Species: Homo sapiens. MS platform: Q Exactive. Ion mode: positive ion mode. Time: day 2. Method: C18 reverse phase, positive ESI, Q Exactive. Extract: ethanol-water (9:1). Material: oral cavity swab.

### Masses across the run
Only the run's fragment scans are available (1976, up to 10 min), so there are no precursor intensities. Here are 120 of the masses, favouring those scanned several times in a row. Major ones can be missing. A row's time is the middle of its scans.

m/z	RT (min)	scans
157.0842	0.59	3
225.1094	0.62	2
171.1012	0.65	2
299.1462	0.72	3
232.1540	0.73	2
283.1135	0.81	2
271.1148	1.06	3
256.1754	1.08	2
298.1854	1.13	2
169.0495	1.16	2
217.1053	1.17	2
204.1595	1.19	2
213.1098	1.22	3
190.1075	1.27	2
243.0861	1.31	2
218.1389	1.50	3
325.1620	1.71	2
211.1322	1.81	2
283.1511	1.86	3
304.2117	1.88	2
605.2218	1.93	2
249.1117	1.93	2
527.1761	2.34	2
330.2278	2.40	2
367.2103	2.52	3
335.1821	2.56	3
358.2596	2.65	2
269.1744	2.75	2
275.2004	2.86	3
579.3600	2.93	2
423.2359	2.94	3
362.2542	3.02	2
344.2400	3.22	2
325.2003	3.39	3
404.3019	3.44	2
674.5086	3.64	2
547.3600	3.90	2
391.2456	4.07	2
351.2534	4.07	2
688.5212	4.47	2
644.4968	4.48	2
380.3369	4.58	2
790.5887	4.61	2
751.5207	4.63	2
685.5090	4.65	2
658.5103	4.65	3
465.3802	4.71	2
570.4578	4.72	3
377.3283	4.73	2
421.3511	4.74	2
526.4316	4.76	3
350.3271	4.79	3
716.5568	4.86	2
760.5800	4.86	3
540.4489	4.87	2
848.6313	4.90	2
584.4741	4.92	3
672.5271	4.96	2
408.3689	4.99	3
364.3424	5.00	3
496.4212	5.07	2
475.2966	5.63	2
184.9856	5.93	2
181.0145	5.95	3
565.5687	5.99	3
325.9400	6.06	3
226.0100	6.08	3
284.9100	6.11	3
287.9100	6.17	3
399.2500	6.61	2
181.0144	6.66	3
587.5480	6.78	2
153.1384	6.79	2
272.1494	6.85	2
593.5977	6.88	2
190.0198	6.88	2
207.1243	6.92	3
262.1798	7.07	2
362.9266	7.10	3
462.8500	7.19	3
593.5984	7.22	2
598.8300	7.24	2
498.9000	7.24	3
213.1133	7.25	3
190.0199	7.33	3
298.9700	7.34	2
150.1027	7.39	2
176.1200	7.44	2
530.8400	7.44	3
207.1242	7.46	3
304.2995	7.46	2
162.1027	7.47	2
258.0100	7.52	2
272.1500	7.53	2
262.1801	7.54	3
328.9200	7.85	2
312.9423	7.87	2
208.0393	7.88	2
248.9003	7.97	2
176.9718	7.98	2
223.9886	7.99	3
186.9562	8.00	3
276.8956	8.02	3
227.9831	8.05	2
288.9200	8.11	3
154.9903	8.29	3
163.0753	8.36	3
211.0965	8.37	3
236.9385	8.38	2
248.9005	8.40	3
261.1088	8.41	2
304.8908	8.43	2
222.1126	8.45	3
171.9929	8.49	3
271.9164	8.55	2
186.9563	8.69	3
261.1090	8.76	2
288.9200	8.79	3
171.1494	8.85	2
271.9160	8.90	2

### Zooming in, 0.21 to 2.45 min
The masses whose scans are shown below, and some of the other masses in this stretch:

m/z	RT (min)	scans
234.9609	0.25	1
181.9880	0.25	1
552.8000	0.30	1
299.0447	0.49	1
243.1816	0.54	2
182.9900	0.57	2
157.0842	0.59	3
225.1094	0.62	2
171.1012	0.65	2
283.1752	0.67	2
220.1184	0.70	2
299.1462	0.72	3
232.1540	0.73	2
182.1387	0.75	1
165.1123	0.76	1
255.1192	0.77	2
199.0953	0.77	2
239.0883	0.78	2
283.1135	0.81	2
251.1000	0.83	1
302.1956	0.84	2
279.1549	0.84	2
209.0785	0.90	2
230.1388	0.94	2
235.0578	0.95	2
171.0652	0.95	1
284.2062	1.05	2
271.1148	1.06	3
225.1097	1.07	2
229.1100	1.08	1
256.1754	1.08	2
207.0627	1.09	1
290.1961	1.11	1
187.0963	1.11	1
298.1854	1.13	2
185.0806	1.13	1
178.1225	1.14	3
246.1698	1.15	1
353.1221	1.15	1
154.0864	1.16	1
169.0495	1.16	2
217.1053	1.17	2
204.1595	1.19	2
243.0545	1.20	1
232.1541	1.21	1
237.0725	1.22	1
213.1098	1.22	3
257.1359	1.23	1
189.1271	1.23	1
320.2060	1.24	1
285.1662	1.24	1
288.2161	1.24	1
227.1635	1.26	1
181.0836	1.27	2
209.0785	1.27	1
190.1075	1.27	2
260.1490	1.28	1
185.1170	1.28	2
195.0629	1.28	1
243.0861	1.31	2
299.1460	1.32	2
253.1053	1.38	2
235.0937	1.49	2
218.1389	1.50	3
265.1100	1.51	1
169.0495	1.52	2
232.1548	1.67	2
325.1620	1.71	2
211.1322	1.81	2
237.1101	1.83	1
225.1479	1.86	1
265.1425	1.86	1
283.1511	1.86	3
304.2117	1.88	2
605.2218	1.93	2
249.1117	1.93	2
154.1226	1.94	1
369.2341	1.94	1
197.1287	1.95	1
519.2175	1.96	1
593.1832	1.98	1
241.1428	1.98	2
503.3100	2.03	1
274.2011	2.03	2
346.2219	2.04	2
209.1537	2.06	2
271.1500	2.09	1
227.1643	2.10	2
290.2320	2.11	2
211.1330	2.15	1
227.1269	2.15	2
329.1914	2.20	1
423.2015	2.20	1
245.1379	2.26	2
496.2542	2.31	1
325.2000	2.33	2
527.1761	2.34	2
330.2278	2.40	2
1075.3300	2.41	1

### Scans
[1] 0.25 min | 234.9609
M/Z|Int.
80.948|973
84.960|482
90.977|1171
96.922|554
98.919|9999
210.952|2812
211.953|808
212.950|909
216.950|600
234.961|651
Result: Reads as inorganic or metal-containing ion. Confidence 0.65.

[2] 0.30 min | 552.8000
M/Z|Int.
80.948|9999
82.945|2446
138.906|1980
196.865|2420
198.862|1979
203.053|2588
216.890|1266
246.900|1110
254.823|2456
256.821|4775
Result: Reads as inorganic or metal-containing ion. Confidence 0.80.

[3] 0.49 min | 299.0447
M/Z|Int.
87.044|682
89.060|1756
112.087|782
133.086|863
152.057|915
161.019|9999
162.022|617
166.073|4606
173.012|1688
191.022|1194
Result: Fragments with one fitting formula: 89.060 C4H9O2+, 87.044 C4H7O2+.

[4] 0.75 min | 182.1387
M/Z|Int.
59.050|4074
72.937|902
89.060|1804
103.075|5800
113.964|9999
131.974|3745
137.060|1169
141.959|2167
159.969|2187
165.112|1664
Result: The ion is C7H20NO4+. Some main peaks are unassigned, so the spectrum may be mixed.

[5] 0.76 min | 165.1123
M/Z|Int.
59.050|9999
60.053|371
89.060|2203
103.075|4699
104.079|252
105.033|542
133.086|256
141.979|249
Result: Likely Triethylene glycol monomethyl ether, COCCOCCOCCO (C7H16O4, [M+H]+). Confidence 0.74. Class: Organooxygen compounds.
Peak assignments: 103.075 C5H11O2+ (*CCOCCOC); 89.060 C4H9O2+ (C3H8O2 lost); 59.050 C3H7O+
Candidates for C7H16O4 [M+H]+, with the chance of each: Triethylene glycol monomethyl ether, COCCOCCOCCO (74%); not listed (26%)

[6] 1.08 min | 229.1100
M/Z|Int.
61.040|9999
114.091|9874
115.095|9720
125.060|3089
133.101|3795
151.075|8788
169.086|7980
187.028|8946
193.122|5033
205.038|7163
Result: Fragments with one fitting formula: 133.101 C10H13+.

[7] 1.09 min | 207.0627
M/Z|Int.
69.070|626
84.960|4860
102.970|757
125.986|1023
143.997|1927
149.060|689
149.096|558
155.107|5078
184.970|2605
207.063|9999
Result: The ion is C9H12NaO4+. Another ion of the same compound would help confirm this. Some main peaks are unassigned, so the spectrum may be mixed.

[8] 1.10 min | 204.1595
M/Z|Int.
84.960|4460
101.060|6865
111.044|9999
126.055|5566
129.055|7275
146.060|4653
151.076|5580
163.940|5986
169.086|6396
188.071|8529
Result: Tentative composition C10H22NO3+. A better scan would help confirm this. Some main peaks are unassigned, so the spectrum may be mixed.

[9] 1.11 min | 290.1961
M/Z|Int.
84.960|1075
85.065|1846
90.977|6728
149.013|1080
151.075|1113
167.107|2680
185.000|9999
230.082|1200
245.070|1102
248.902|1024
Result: Tentative composition C14H28NO5+. A better scan would help confirm this. Some main peaks are unassigned, so the spectrum may be mixed.

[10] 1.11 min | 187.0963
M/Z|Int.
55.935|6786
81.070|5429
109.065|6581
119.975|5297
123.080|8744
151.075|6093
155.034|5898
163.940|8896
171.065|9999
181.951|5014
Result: The ion is C9H15O4+. A better scan would help confirm this. Some main peaks are unassigned, so the spectrum may be mixed.

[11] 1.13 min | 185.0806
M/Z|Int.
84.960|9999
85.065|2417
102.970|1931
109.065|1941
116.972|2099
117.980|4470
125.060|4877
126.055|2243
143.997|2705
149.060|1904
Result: Likely formula C9H12O4 ([M+H]+, ion C9H13O4+). Some main peaks are unassigned, so the spectrum may be mixed.

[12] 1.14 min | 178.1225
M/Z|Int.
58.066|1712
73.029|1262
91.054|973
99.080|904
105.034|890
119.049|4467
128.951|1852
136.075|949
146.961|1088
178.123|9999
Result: Likely formula C11H16NO ([M]+, ion C11H16NO+). Confidence 0.80.
Peak assignments: 178.123 C11H16NO+ (precursor); 136.075 C8H10NO+ (C3H6 lost); 119.049 C8H7O+ (C3H9N lost); 105.034 C7H5O+ (C4H11N lost); 99.080 C6H11O+ (C5H5N lost); 91.054 C7H7+ (C4H9NO lost); 58.066 C3H8N+
Candidates for C11H16NO [M]+, with the chance of each: trimethyl(phenacyl)azanium, C[N+](C)(C)CC(=O)c1ccccc1 (50%); not listed (50%)

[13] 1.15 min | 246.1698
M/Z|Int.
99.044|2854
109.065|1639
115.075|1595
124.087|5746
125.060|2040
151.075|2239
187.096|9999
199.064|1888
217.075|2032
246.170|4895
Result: Likely formula C12H24NO4 ([M]+, ion C12H24NO4+). Confidence 0.75.
Peak assignments: 246.170 C12H24NO4+ (precursor); 187.096 C9H15O4+ (C3H9N lost); 151.075 C9H11O2+; 125.060 C7H9O2+; 115.075 C6H11O2+; 109.065 C7H9O+; 99.044 C5H7O2+
Candidates for C12H24NO4 [M]+, with the chance of each: 2-(6-carboxyhexanoyloxy)ethyl-trimethylazanium, C[N+](C)(C)CCOC(=O)CCCCCC(=O)O (in silico) (12%); not listed (88%)

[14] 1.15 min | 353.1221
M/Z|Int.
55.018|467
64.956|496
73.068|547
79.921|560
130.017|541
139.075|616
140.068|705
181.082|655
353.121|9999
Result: Tentative composition C15H22NaO8+. A better scan would help confirm this.

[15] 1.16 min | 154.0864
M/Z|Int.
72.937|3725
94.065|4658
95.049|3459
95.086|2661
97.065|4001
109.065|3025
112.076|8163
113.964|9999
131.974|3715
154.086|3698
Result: The ion is C8H12NO2+. Confidence 0.98.
Peak assignments: 154.086 C8H12NO2+ (precursor); 112.076 C6H10NO+ (C2H2O lost); 109.065 C7H9O+ (CH3NO lost); 97.065 C6H9O+ (C2H3NO lost); 95.086 C7H11+ (CHNO2 lost); 95.049 C6H7O+ (C2H5NO lost); 94.065 C6H8N+ (C2H4O2 lost)

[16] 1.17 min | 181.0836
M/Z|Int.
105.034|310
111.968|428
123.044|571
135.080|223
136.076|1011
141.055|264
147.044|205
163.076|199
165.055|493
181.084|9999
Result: Tentative composition C8H14NaO3+.

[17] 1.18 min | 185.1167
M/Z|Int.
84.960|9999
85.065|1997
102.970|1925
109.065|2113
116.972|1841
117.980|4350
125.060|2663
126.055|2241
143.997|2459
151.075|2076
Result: Likely formula C10H16O3 ([M+H]+, ion C10H17O3+). Some main peaks are unassigned, so the spectrum may be mixed.

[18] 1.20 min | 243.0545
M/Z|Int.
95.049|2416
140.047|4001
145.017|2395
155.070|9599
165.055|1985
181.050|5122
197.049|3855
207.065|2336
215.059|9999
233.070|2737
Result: Precursor loses CO to 215.059, CH2O2 to 197.049. Formula candidates: C10H12ClN2O3+ 0.08.

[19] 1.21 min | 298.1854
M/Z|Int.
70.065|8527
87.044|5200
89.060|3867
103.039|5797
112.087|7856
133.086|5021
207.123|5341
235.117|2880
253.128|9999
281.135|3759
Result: Tentative composition C12H28NO7+. Confidence 0.51.
Peak assignments: 253.128 C10H21O7+ (C2H7N lost); 235.117 C10H19O6+; 207.123 C9H19O5+ (C3H9NO2 lost); 133.086 C6H13O3+; 103.039 C4H7O3+; 89.060 C4H9O2+; 87.044 C4H7O2+

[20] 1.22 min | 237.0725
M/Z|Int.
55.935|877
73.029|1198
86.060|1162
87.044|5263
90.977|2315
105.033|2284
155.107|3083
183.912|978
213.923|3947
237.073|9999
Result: Tentative composition C10H14NaO5+. A better scan would help confirm this.

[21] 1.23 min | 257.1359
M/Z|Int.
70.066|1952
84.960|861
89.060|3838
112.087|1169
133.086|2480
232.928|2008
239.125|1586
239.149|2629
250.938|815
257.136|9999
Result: Precursor loses H2O to 239.125. Fragments with one fitting formula: 89.060 C4H9O2+, 70.066 C4H8N+.

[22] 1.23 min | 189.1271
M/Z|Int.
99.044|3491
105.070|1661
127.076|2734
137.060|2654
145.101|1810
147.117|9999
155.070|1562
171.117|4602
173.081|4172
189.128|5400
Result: Tentative composition C13H17O+. Confidence 0.78.
Peak assignments: 189.128 C13H17O+ (precursor); 171.117 C13H15+ (H2O lost); 147.117 C11H15+ (C2H2O lost); 145.101 C11H13+ (C2H4O lost); 105.070 C8H9+ (C5H8O lost)

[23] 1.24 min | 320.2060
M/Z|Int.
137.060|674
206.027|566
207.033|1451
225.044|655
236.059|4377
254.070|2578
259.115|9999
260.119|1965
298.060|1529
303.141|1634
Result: Tentative composition C15H30NO6+. Another ion of the same compound would help confirm this. Some main peaks are unassigned, so the spectrum may be mixed.

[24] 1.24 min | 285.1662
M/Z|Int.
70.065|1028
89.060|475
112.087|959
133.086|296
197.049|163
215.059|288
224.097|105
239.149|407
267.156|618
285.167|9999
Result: Precursor loses H2O to 267.156. Fragments with one fitting formula: 89.060 C4H9O2+, 70.065 C4H8N+.

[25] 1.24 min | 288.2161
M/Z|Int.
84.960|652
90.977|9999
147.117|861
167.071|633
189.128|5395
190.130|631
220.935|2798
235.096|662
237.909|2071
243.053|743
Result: Tentative composition C15H30NO4+. A better scan would help confirm this. Some main peaks are unassigned, so the spectrum may be mixed.

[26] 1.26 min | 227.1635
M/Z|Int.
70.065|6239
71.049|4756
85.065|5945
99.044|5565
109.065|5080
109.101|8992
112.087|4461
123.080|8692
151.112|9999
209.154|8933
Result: Precursor loses H2O to 209.154. Fragments with one fitting formula: 109.101 C8H13+, 109.065 C7H9O+, 71.049 C4H7O+.

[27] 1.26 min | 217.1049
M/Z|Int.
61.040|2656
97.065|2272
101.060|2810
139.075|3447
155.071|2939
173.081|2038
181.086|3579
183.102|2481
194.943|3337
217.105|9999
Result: Tentative composition C9H14N4NaO+. A better scan would help confirm this.

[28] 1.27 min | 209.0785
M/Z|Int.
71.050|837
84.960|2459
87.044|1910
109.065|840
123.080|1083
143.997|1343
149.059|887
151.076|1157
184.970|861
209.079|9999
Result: Likely formula C9H14O4 ([M+Na]+, ion C9H14NaO4+). Another ion of the same compound would help confirm this. Confidence 0.81.
Peak assignments: 209.079 C9H14NaO4+ (precursor); 151.076 C9H11O2+; 149.059 C9H9O2+; 123.080 C8H11O+ (CH3NaO3 lost); 109.065 C7H9O+; 87.044 C4H7O2+; 71.050 C4H7O+

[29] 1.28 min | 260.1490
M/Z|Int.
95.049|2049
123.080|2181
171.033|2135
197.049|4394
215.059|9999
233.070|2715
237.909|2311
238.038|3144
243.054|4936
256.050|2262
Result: Tentative composition C12H22NO5+. A better scan would help confirm this. Some main peaks are unassigned, so the spectrum may be mixed.

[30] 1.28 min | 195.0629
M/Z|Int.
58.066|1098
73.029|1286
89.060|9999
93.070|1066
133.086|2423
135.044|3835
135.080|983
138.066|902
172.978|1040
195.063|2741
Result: Tentative composition C8H12NaO4+. Confidence 0.79.
Peak assignments: 195.063 C8H12NaO4+ (precursor); 135.044 C8H7O2+; 93.070 C7H9+; 89.060 C4H9O2+; 73.029 C3H5O2+

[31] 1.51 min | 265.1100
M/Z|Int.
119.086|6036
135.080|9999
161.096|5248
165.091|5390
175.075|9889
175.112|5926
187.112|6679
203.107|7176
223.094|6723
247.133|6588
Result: Formula candidates: C14H18ClN2O+ 0.57. If right, neutral C14H17ClN2O, [M+H]+. If C14H18ClN2O+: peaks explained: 187.112 C13H15O+, 175.112 C12H15O+, 161.096 C11H13O+, 135.080 C9H11O+, 119.086 C9H11+.

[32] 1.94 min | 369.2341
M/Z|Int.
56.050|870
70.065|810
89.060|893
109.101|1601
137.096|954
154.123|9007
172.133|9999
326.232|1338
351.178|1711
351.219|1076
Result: Fragments with one fitting formula: 109.101 C8H13+, 89.060 C4H9O2+, 70.065 C4H8N+, 56.050 C3H6N+.

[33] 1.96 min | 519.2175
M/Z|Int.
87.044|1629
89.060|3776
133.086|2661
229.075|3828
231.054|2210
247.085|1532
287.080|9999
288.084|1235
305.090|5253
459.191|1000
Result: Fragments with one fitting formula: 89.060 C4H9O2+, 87.044 C4H7O2+.

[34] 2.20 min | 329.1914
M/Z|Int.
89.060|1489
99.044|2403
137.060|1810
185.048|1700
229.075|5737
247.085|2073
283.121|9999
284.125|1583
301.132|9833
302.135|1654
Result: Fragments with one fitting formula: 89.060 C4H9O2+.

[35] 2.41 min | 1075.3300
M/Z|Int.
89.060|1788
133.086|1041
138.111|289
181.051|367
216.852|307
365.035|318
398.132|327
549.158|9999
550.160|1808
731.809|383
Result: The ion is C48H60NaO26+. Another ion of the same compound would help confirm this. Some main peaks are unassigned, so the spectrum may be mixed.

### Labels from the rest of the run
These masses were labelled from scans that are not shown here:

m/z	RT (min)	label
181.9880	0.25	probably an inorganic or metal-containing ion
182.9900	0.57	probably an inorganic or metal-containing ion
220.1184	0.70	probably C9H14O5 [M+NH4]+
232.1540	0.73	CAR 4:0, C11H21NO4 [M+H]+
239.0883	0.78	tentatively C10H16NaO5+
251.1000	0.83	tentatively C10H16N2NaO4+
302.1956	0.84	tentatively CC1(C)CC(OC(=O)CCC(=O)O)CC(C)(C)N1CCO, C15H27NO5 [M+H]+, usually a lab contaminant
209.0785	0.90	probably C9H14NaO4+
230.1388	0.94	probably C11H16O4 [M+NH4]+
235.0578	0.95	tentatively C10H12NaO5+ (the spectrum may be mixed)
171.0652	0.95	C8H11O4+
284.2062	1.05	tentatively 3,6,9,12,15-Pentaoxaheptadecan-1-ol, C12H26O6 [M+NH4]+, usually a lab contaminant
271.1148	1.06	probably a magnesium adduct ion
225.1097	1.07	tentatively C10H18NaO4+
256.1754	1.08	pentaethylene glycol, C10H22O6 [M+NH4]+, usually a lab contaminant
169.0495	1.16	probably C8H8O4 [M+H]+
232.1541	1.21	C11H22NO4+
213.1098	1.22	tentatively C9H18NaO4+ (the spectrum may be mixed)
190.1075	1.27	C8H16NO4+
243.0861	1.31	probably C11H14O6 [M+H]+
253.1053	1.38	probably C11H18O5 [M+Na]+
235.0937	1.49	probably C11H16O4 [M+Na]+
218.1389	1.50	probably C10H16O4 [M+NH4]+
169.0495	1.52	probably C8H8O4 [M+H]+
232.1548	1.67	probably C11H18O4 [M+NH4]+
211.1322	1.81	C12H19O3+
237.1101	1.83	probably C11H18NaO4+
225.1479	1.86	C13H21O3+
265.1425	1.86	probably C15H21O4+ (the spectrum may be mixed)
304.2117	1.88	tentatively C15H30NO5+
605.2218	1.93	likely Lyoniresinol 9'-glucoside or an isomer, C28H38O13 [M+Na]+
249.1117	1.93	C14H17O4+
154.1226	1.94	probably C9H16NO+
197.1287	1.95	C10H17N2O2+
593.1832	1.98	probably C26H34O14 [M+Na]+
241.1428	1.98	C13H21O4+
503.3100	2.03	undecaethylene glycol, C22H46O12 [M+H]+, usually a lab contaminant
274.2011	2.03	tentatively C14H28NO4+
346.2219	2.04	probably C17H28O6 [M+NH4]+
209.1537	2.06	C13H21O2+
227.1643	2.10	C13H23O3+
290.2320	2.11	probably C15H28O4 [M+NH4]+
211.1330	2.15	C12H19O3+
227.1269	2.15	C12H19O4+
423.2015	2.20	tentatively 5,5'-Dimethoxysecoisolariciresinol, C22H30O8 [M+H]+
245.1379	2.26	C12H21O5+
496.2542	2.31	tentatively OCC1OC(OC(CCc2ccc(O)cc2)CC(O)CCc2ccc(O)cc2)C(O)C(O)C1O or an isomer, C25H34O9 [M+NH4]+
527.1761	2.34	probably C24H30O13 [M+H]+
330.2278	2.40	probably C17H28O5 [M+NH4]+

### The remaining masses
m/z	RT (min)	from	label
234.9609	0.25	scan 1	probably an inorganic or metal-containing ion
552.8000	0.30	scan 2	probably an inorganic or metal-containing ion
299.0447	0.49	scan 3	no label
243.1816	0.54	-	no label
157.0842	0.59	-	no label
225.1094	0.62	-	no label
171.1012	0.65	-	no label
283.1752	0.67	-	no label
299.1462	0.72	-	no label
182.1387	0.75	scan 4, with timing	probably [M+NH4]+ of the molecule that gives 165.1123 (likely Triethylene glycol monomethyl ether), usually a lab contaminant
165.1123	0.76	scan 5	likely Triethylene glycol monomethyl ether, C7H16O4 [M+H]+, usually a lab contaminant
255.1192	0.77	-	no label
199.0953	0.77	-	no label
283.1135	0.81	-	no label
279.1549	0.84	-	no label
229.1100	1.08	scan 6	no label
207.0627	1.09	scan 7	probably C9H12NaO4+ (the spectrum may be mixed)
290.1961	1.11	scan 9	tentatively C14H28NO5+ (the spectrum may be mixed)
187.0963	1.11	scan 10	probably C9H15O4+ (the spectrum may be mixed)
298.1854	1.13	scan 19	tentatively C12H28NO7+
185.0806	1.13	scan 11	probably C9H12O4 [M+H]+ (the spectrum may be mixed)
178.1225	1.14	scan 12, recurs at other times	probably C11H16NO [M]+ (perhaps background, or a peak's tail)
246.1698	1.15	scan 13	probably C12H24NO4 [M]+
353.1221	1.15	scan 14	tentatively C15H22NaO8+
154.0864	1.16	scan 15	C8H12NO2+
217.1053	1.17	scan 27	tentatively C9H14N4NaO+
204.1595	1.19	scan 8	tentatively C10H22NO3+ (the spectrum may be mixed)
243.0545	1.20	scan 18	no label
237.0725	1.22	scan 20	tentatively C10H14NaO5+
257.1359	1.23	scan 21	no label
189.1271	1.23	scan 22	tentatively C13H17O+
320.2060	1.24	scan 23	tentatively C15H30NO6+ (the spectrum may be mixed)
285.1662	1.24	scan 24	no label
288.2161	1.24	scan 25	tentatively C15H30NO4+ (the spectrum may be mixed)
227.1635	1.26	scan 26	no label
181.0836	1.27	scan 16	tentatively C8H14NaO3+
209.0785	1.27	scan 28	probably C9H14O4 [M+Na]+
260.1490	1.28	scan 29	tentatively C12H22NO5+ (the spectrum may be mixed)
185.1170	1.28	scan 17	probably C10H16O3 [M+H]+ (the spectrum may be mixed)
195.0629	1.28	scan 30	tentatively C8H12NaO4+
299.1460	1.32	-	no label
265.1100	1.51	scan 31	no label
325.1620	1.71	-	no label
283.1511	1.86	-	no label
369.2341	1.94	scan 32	no label
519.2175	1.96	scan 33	no label
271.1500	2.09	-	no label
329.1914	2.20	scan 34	no label
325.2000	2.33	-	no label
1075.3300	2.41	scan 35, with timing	probably [2M+Na]+ of the molecule that gives 527.1761 (C24H30O13)

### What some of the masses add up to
- At 0.76 min, 2 masses probably come from one molecule, likely Triethylene glycol monomethyl ether (C7H16O4), usually a lab contaminant: 165.1123 [M+H]+ and 182.1387 [M+NH4]+.
- At 2.34 min, 2 masses probably come from one molecule, C24H30O13: 527.1761 [M+H]+ and 1075.3300 [2M+Na]+.